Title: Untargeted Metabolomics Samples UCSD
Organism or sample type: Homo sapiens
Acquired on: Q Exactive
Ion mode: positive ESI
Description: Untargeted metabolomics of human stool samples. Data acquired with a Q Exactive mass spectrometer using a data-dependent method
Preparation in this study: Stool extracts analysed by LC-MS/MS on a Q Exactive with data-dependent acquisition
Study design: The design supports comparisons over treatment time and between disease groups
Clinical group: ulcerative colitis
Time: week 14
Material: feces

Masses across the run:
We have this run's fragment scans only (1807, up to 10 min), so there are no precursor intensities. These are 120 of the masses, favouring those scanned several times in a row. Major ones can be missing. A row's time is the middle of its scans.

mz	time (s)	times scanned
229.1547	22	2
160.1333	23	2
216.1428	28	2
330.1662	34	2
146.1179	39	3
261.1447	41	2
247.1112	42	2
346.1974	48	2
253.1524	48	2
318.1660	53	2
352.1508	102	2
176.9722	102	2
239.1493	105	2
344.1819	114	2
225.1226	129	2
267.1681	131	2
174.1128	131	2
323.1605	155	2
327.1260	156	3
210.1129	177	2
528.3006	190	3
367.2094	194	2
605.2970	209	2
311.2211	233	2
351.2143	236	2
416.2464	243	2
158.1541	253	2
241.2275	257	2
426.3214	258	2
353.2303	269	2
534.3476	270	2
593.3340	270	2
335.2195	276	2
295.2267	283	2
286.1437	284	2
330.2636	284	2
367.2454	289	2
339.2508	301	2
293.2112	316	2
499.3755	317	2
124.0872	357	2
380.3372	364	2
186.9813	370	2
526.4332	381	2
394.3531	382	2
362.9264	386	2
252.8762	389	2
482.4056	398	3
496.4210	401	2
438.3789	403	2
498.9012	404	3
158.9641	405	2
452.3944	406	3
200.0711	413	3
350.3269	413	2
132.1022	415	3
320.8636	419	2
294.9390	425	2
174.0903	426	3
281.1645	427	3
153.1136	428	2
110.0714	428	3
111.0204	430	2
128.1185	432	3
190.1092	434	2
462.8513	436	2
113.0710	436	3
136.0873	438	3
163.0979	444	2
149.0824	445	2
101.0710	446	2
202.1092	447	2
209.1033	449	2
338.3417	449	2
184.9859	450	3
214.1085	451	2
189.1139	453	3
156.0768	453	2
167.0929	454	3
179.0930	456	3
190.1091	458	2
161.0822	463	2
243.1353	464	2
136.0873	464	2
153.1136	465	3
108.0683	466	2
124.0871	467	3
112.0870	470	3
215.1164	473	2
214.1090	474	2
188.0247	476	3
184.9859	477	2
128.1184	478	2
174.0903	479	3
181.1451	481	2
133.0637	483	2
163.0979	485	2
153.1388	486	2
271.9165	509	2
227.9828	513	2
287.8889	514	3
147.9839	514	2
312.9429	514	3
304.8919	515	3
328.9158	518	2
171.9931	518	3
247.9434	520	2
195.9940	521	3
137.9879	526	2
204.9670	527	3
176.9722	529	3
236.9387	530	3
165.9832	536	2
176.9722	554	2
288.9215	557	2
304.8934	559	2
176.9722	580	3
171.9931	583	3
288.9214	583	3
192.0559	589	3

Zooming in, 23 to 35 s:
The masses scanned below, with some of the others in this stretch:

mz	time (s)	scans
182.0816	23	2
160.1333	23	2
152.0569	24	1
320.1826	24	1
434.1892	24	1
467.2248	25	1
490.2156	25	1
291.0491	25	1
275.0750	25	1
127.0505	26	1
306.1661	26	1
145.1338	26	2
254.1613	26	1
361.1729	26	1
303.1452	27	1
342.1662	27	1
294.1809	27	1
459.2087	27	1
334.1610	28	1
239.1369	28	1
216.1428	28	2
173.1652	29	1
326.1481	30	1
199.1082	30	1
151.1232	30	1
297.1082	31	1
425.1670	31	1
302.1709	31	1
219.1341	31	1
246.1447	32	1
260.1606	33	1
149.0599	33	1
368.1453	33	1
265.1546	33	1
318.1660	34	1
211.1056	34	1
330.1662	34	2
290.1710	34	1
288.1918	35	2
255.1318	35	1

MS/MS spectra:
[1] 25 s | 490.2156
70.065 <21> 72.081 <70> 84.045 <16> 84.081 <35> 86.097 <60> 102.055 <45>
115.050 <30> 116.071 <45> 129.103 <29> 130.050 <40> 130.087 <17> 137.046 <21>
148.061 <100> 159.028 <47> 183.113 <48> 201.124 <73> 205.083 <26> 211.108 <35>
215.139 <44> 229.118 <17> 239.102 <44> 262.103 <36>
Likely formula C19H31N5O10 ([M+H]+, ion C19H32N5O10+).
Ranked candidates for C19H31N5O10 [M+H]+: 0.18 CC(C)C(NC(=O)C(N)CCC(=O)O)C(=O)NCC(=O)NCC(=O)NC(CCC(=O)O)C(=O)O (in silico); 0.82 other
Fragment ions: 262.103 C9H16N3O6+; 239.102 C11H15N2O4+; 229.118 C10H17N2O4+; 215.139 C10H19N2O3+; 211.108 C10H15N2O3+; 205.083 C7H13N2O5+; 201.124 C9H17N2O3+; 183.113 C9H15N2O2+; 159.028 C4H5N3O4+•; 148.061 C5H10NO4+; 137.046 C5H5N4O+; 130.087 C6H12NO2+; 130.050 C5H8NO3+; 129.103 C6H13N2O+; 116.071 C5H10NO2+; 115.050 C4H7N2O2+; 102.055 C4H8NO2+; 86.097 C5H12N+; 84.081 C5H10N+; 84.045 C4H6NO+; 72.081 C4H10N+; 70.065 C4H8N+

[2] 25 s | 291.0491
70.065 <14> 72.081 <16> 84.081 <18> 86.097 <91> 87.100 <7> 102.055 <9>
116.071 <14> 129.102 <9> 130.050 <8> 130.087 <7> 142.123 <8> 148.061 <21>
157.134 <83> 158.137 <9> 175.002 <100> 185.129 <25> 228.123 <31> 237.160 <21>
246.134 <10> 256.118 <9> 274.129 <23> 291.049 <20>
Ion formula probably C10H12KN4O4+. A better scan would help confirm this.

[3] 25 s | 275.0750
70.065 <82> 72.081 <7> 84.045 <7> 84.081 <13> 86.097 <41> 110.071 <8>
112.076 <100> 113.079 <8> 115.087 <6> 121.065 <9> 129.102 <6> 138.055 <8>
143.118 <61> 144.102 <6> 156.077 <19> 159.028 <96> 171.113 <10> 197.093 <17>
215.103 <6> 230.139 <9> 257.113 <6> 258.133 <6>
Likely formula C10H12N4O4 ([M+Na]+, ion C10H12N4NaO4+).
Ranked candidates for C10H12N4O4 [M+Na]+: 0.27 Deoxyinosine, O=c1[nH]cnc2c1ncn2C1CC(O)C(CO)O1; 0.73 other
Fragment ions: 159.028 C5H4N4NaO+; 156.077 C6H10N3O2+; 138.055 C7H8NO2+; 121.065 C8H9O+; 112.076 C6H10NO+; 110.071 C5H8N3+; 84.081 C5H10N+; 84.045 C4H6NO+; 72.081 C4H10N+; 70.065 C4H8N+

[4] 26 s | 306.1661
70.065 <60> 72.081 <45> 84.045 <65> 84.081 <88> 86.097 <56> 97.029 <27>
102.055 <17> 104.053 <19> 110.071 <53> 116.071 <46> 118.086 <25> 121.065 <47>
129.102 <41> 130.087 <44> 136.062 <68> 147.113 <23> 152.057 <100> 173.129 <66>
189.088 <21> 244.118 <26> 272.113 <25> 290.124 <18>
Likely formula C12H23N3O6 ([M+H]+, ion C12H24N3O6+).
Fragment ions: 244.118 C11H18NO5+ (CH6N2O lost); 189.088 C7H13N2O4+; 173.129 C8H17N2O2+; 147.113 C6H15N2O2+; 130.087 C6H12NO2+; 129.102 C6H13N2O+; 121.065 C8H9O+; 118.086 C5H12NO2+; 116.071 C5H10NO2+; 110.071 C5H8N3+; 102.055 C4H8NO2+; 97.029 C5H5O2+; 86.097 C5H12N+; 84.081 C5H10N+; 84.045 C4H6NO+; 72.081 C4H10N+; 70.065 C4H8N+

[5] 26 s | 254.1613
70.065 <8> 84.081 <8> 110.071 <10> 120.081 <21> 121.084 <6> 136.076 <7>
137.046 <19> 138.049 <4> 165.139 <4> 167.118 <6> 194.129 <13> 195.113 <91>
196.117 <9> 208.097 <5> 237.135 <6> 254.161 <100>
Composition C11H20N5O2+; not identified further.
Fragment ions: 254.161 C11H20N5O2+ (precursor); 237.135 C11H17N4O2+ (NH3 lost); 195.113 C10H15N2O2+ (CH5N3 lost); 194.129 C10H16N3O+ (CH4N2O lost); 167.118 C9H15N2O+ (C2H5N3O lost); 165.139 C10H17N2+ (CH3N3O2 lost); 137.046 C5H5N4O+; 136.076 C8H10NO+; 120.081 C8H10N+; 110.071 C5H8N3+; 84.081 C5H10N+; 70.065 C4H8N+

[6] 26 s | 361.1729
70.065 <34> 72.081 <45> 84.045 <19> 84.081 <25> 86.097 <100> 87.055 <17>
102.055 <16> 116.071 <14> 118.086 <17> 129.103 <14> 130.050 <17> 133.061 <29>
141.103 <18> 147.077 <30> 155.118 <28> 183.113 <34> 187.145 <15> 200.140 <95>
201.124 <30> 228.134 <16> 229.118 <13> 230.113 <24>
Likely formula C14H24N4O7 ([M+H]+, ion C14H25N4O7+).
Fragment ions: 230.113 C9H16N3O4+; 229.118 C10H17N2O4+; 228.134 C10H18N3O3+; 201.124 C9H17N2O3+; 200.140 C9H18N3O2+; 187.145 C9H19N2O2+; 183.113 C9H15N2O2+; 155.118 C8H15N2O+; 147.077 C5H11N2O3+; 141.103 C7H13N2O+; 133.061 C4H9N2O3+; 130.050 C5H8NO3+; 129.103 C6H13N2O+; 118.086 C5H12NO2+; 116.071 C5H10NO2+; 102.055 C4H8NO2+; 87.055 C3H7N2O+; 86.097 C5H12N+; 84.081 C5H10N+; 84.045 C4H6NO+; 72.081 C4H10N+; 70.065 C4H8N+

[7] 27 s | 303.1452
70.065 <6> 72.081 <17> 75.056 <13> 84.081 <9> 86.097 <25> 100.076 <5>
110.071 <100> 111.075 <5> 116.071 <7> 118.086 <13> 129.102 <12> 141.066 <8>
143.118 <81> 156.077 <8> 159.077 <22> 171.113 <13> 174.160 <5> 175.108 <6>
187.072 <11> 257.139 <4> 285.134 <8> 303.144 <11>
Tentatively Histidinyl-Phenylalanine, NC(Cc1cnc[nH]1)C(=O)NC(Cc1ccccc1)C(=O)O or a related isomer (C15H18N4O3, [M+H]+).
Ranked candidates for C15H18N4O3 [M+H]+: 0.14 Histidinyl-Phenylalanine, NC(Cc1cnc[nH]1)C(=O)NC(Cc1ccccc1)C(=O)O; 0.06 Phe-his, NC(Cc1ccccc1)C(=O)NC(Cc1cnc[nH]1)C(=O)O; 0.80 other
Fragment ions: 303.144 C15H19N4O3+ (precursor); 285.134 C15H17N4O2+ (H2O lost); 257.139 C14H17N4O+ (CH2O2 lost); 175.108 C7H15N2O3+; 171.113 C8H15N2O2+; 159.077 C6H11N2O3+; 156.077 C6H10N3O2+; 143.118 C7H15N2O+; 141.066 C6H9N2O2+; 129.102 C6H13N2O+; 118.086 C5H12NO2+; 116.071 C5H10NO2+; 110.071 C5H8N3+; 100.076 C5H10NO+; 86.097 C5H12N+; 84.081 C5H10N+; 75.056 C2H7N2O+; 72.081 C4H10N+; 70.065 C4H8N+

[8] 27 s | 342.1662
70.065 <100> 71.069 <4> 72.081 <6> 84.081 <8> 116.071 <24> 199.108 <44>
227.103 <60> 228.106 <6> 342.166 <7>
Likely Pro-Glu-Pro, O=C(O)CCC(NC(=O)C1CCCN1)C(=O)N1CCCC1C(=O)O or a close isomer (C15H23N3O6, [M+H]+). Class: Polypeptides.
Fragment ions: 342.166 C15H24N3O6+ (precursor); 227.103 C10H15N2O4+; 199.108 C9H15N2O3+; 116.071 C5H10NO2+; 84.081 C5H10N+; 72.081 C4H10N+; 70.065 C4H8N+

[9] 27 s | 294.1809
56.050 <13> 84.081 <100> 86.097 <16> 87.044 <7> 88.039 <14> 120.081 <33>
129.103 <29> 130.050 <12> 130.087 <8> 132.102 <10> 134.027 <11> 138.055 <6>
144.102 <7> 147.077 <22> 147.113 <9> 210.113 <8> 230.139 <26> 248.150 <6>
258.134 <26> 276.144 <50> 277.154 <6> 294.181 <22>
Likely formula C15H23N3O3 ([M+H]+, ion C15H24N3O3+).
Ranked candidates for C15H23N3O3 [M+H]+: 0.47 Lysylphenylalanine, NCCCCC(N)C(=O)NC(Cc1ccccc1)C(=O)O; 0.11 phenylalanyllysine, NCCCCC(NC(=O)C(N)Cc1ccccc1)C(=O)O; 0.42 other
Fragment ions: 294.181 C15H24N3O3+ (precursor); 277.154 C15H21N2O3+ (NH3 lost); 210.113 C11H16NO3+ (C4H8N2 lost); 147.113 C6H15N2O2+; 147.077 C5H11N2O3+; 144.102 C7H14NO2+; 138.055 C7H8NO2+; 132.102 C6H14NO2+; 130.087 C6H12NO2+; 130.050 C5H8NO3+; 129.103 C6H13N2O+; 120.081 C8H10N+; 88.039 C3H6NO2+; 87.044 C4H7O2+; 86.097 C5H12N+; 84.081 C5H10N+; 56.050 C3H6N+

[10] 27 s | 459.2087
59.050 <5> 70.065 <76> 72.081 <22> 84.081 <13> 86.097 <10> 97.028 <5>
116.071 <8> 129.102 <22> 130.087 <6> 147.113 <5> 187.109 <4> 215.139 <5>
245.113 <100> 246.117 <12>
Composition C19H31N4O9+; not identified further.
Fragment ions: 245.113 C10H17N2O5+; 215.139 C10H19N2O3+; 187.109 C8H15N2O3+; 147.113 C6H15N2O2+; 130.087 C6H12NO2+; 129.102 C6H13N2O+; 116.071 C5H10NO2+; 97.028 C5H5O2+; 86.097 C5H12N+; 84.081 C5H10N+; 72.081 C4H10N+; 70.065 C4H8N+; 59.050 C3H7O+

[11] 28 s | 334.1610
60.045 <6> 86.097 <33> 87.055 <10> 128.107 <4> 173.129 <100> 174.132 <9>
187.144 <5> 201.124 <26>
Likely formula C13H23N3O7 ([M+H]+, ion C13H24N3O7+). Class: Polypeptides.
Ranked candidates for C13H23N3O7 [M+H]+: 0.11 Ser-Leu-Asp, CC(C)CC(NC(=O)C(N)CO)C(=O)NC(CC(=O)O)C(=O)O; 0.03 Ser-Ile-Asp, CCC(C)C(NC(=O)C(N)CO)C(=O)NC(CC(=O)O)C(=O)O; 0.86 other
Fragment ions: 201.124 C9H17N2O3+; 187.144 C9H19N2O2+; 173.129 C8H17N2O2+; 128.107 C7H14NO+; 87.055 C3H7N2O+; 86.097 C5H12N+; 60.045 C2H6NO+

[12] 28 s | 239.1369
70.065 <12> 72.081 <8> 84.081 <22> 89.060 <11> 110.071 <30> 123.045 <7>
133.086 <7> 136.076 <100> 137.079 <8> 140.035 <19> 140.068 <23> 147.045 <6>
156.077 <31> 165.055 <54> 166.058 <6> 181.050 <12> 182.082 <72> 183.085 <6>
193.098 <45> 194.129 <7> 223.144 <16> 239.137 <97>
Ion formula probably C10H20N2NaO3+.

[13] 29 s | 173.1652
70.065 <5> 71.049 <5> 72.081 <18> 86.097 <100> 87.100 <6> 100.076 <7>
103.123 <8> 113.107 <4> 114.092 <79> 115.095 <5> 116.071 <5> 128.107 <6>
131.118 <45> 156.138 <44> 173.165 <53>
Likely formula C9H20N2O ([M+H]+, ion C9H21N2O+).
Ranked candidates for C9H20N2O [M+H]+: 0.10 N-(5-aminopentyl)butanamide, CCCC(=O)NCCCCCN (in silico); 0.09 N-(5-aminopentyl)-2-methylpropanamide, CC(C)C(=O)NCCCCCN; 0.81 other
Fragment ions: 173.165 C9H21N2O+ (precursor); 156.138 C9H18NO+ (NH3 lost); 131.118 C6H15N2O+ (C3H6 lost); 128.107 C7H14NO+ (C2H7N lost); 114.092 C6H12NO+ (C3H9N lost); 113.107 C6H13N2+ (C3H8O lost); 103.123 C5H15N2+ (C4H6O lost); 100.076 C5H10NO+ (C4H11N lost); 86.097 C5H12N+ (C4H9NO lost); 72.081 C4H10N+; 71.049 C4H7O+; 70.065 C4H8N+

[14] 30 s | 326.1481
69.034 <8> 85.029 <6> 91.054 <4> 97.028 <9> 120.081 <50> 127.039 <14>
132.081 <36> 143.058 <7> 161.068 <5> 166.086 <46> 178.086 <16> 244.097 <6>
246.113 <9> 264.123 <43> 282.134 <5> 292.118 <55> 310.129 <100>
Small ions: 132.081 C9H10N+, 127.039 C6H7O3+, 120.081 C8H10N+, 97.028 C5H5O2+, 85.029 C4H5O2+, 69.034 C4H5O+. Commonly read as 120.081 (phenylalanine immonium), though other structures fit. Formula: undetermined. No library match.

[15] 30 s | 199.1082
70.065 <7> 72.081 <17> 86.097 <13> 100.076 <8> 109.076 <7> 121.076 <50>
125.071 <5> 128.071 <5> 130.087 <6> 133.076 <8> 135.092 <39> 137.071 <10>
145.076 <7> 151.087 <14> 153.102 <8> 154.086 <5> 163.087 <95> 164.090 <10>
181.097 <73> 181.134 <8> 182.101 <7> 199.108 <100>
Composition C9H15N2O3+; not identified further.
Fragment ions: 199.108 C9H15N2O3+ (precursor); 181.097 C9H13N2O2+ (H2O lost); 163.087 C9H11N2O+ (2 H2O lost); 154.086 C8H12NO2+ (CH3NO lost); 153.102 C8H13N2O+ (CH2O2 lost); 151.087 C8H11N2O+ (CH4O2 lost); 145.076 C9H9N2+ (3 H2O lost); 137.071 C7H9N2O+ (C2H6O2 lost); 135.092 C8H11N2+ (CH2O2 + H2O lost); 133.076 C8H9N2+; 130.087 C6H12NO2+ (C3H3NO lost); 128.071 C6H10NO2+ (C3H5NO lost); 125.071 C6H9N2O+ (C3H6O2 lost); 121.076 C7H9N2+ (C2H6O3 lost); 109.076 C6H9N2+ (C3H6O3 lost); 100.076 C5H10NO+ (C4H5NO2 lost); 86.097 C5H12N+; 72.081 C4H10N+; 70.065 C4H8N+

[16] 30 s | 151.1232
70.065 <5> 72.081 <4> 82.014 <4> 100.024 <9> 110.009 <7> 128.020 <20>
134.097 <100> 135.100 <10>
Ion formula probably C9H15N2+. This spectrum alone may not be enough to confirm it.
Fragment ions: 134.097 C9H12N+ (NH3 lost); 72.081 C4H10N+ (C5H5N lost); 70.065 C4H8N+ (C5H7N lost)

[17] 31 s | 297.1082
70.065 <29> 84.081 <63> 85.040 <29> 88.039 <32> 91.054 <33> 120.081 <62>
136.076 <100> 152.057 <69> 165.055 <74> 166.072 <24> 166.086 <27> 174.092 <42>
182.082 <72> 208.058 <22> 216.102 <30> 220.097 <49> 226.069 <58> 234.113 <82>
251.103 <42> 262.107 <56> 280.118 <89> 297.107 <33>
Likely formula C13H16N2O6 ([M+H]+, ion C13H17N2O6+).
Ranked candidates for C13H16N2O6 [M+H]+: 0.20 Aspartyltyrosine, NC(CC(=O)O)C(=O)NC(Cc1ccc(O)cc1)C(=O)O; 0.20 NC(CC(=O)NC(Cc1ccc(O)cc1)C(=O)O)C(=O)O; 0.60 other
Fragment ions: 297.107 C13H17N2O6+ (precursor); 251.103 C12H15N2O4+ (CH2O2 lost); 220.097 C12H14NO3+ (CH3NO3 lost); 182.082 C9H12NO3+; 174.092 C11H12NO+; 166.086 C9H12NO2+; 166.072 C5H12NO5+; 165.055 C9H9O3+; 136.076 C8H10NO+; 120.081 C8H10N+; 91.054 C7H7+; 88.039 C3H6NO2+; 85.040 C3H5N2O+; 84.081 C5H10N+; 70.065 C4H8N+

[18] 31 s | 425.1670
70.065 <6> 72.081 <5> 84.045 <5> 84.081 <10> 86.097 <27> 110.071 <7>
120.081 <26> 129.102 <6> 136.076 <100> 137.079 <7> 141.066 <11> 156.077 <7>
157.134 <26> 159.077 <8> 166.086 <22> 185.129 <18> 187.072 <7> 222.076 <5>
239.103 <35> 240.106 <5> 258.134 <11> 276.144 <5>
Likely formula C18H24N4O8 ([M+H]+, ion C18H25N4O8+).
Fragment ions: 276.144 C12H22NO6+; 258.134 C12H20NO5+; 239.103 C11H15N2O4+; 222.076 C11H12NO4+; 187.072 C7H11N2O4+; 185.129 C9H17N2O2+; 166.086 C9H12NO2+; 159.077 C6H11N2O3+; 157.134 C8H17N2O+; 156.077 C6H10N3O2+; 141.066 C6H9N2O2+; 136.076 C8H10NO+; 129.102 C6H13N2O+; 120.081 C8H10N+; 110.071 C5H8N3+; 86.097 C5H12N+; 84.081 C5H10N+; 84.045 C4H6NO+; 72.081 C4H10N+; 70.065 C4H8N+

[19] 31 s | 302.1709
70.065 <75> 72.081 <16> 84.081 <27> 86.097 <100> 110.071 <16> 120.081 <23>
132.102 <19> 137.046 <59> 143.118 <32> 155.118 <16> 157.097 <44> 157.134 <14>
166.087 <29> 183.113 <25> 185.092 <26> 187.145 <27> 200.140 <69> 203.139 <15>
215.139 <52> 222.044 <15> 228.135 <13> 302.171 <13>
Likely formula C13H23N3O5 ([M+H]+, ion C13H24N3O5+).
Ranked candidates for C13H23N3O5 [M+H]+: 0.09 Ser-Pro-Val, CC(C)C(NC(=O)C1CCCN1C(=O)C(N)CO)C(=O)O; 0.05 Pro-Ser-Val, CC(C)C(NC(=O)C(CO)NC(=O)C1CCCN1)C(=O)O; 0.86 other
Fragment ions: 302.171 C13H24N3O5+ (precursor); 228.135 C10H18N3O3+ (C3H6O2 lost); 215.139 C10H19N2O3+ (C3H5NO2 lost); 203.139 C9H19N2O3+ (C4H5NO2 lost); 200.140 C9H18N3O2+; 187.145 C9H19N2O2+; 185.092 C8H13N2O3+; 183.113 C9H15N2O2+; 166.087 C9H12NO2+; 157.134 C8H17N2O+; 157.097 C7H13N2O2+; 155.118 C8H15N2O+; 143.118 C7H15N2O+; 132.102 C6H14NO2+; 120.081 C8H10N+; 110.071 C5H8N3+; 86.097 C5H12N+; 84.081 C5H10N+; 72.081 C4H10N+; 70.065 C4H8N+

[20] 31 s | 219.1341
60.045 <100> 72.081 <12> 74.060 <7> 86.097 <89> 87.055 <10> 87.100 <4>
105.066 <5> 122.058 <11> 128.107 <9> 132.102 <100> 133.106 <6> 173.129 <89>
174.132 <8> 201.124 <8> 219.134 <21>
Neutral formula C9H18N2O4 ([M+H]+); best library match Serylleucine, SMILES CC(C)CC(NC(=O)C(N)CO)C(=O)O. Alternative with the same formula: Ser-Ile (CCC(C)C(NC(=O)C(N)CO)C(=O)O).
Fragment ions: 219.134 C9H19N2O4+ (precursor); 201.124 C9H17N2O3+ (H2O lost); 173.129 C8H17N2O2+ (CH2O2 lost); 132.102 C6H14NO2+ (C3H5NO2 lost); 128.107 C7H14NO+ (C2H5NO3 lost); 105.066 C3H9N2O2+; 87.055 C3H7N2O+; 86.097 C5H12N+; 74.060 C3H8NO+; 72.081 C4H10N+; 60.045 C2H6NO+

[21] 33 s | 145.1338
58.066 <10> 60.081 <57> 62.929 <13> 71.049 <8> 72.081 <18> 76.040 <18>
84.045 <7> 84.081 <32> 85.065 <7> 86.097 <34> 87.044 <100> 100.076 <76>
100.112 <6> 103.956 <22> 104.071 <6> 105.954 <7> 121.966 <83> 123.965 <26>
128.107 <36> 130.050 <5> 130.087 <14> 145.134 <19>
Likely formula C7H16N2O ([M+H]+, ion C7H17N2O+).

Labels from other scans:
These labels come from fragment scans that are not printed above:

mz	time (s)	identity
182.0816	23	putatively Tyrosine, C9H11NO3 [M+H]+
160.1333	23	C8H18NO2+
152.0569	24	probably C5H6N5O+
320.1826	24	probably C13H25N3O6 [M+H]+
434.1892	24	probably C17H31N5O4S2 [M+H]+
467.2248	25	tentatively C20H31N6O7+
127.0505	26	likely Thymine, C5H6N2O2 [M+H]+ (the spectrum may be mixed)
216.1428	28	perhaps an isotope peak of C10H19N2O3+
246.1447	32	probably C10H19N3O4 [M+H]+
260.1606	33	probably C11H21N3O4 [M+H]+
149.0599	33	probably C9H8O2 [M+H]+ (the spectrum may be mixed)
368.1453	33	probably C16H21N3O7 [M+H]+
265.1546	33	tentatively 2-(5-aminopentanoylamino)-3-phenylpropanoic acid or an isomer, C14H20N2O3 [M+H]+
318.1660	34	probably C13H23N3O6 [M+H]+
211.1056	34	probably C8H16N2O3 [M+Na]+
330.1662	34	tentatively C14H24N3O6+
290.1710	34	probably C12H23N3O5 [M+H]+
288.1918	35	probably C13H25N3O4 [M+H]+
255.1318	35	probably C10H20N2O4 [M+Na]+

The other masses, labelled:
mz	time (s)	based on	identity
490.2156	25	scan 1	probably C19H31N5O10 [M+H]+
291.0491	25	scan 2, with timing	probably [M+K]+ of the molecule that gives 275.0750 (C10H12N4O4)
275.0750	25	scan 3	probably C10H12N4O4 [M+Na]+
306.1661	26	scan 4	probably C12H23N3O6 [M+H]+
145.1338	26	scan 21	probably C7H16N2O [M+H]+
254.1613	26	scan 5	C11H20N5O2+
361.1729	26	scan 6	probably C14H24N4O7 [M+H]+
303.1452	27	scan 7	tentatively Histidinyl-Phenylalanine or an isomer, C15H18N4O3 [M+H]+
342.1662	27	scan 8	likely Pro-Glu-Pro or an isomer, C15H23N3O6 [M+H]+
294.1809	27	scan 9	probably C15H23N3O3 [M+H]+
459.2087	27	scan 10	C19H31N4O9+
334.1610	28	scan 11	probably C13H23N3O7 [M+H]+
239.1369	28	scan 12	tentatively C10H20N2NaO3+
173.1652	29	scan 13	probably C9H20N2O [M+H]+
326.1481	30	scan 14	no label
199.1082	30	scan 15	C9H15N2O3+
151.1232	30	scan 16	tentatively C9H15N2+
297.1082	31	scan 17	probably C13H16N2O6 [M+H]+
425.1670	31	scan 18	probably C18H24N4O8 [M+H]+
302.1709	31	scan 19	probably C13H23N3O5 [M+H]+
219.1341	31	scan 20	putatively Serylleucine or an isomer, C9H18N2O4 [M+H]+

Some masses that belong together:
- At 25 s, 2 masses probably come from one molecule, C10H12N4O4: 275.0750 [M+Na]+ and 291.0491 [M+K]+.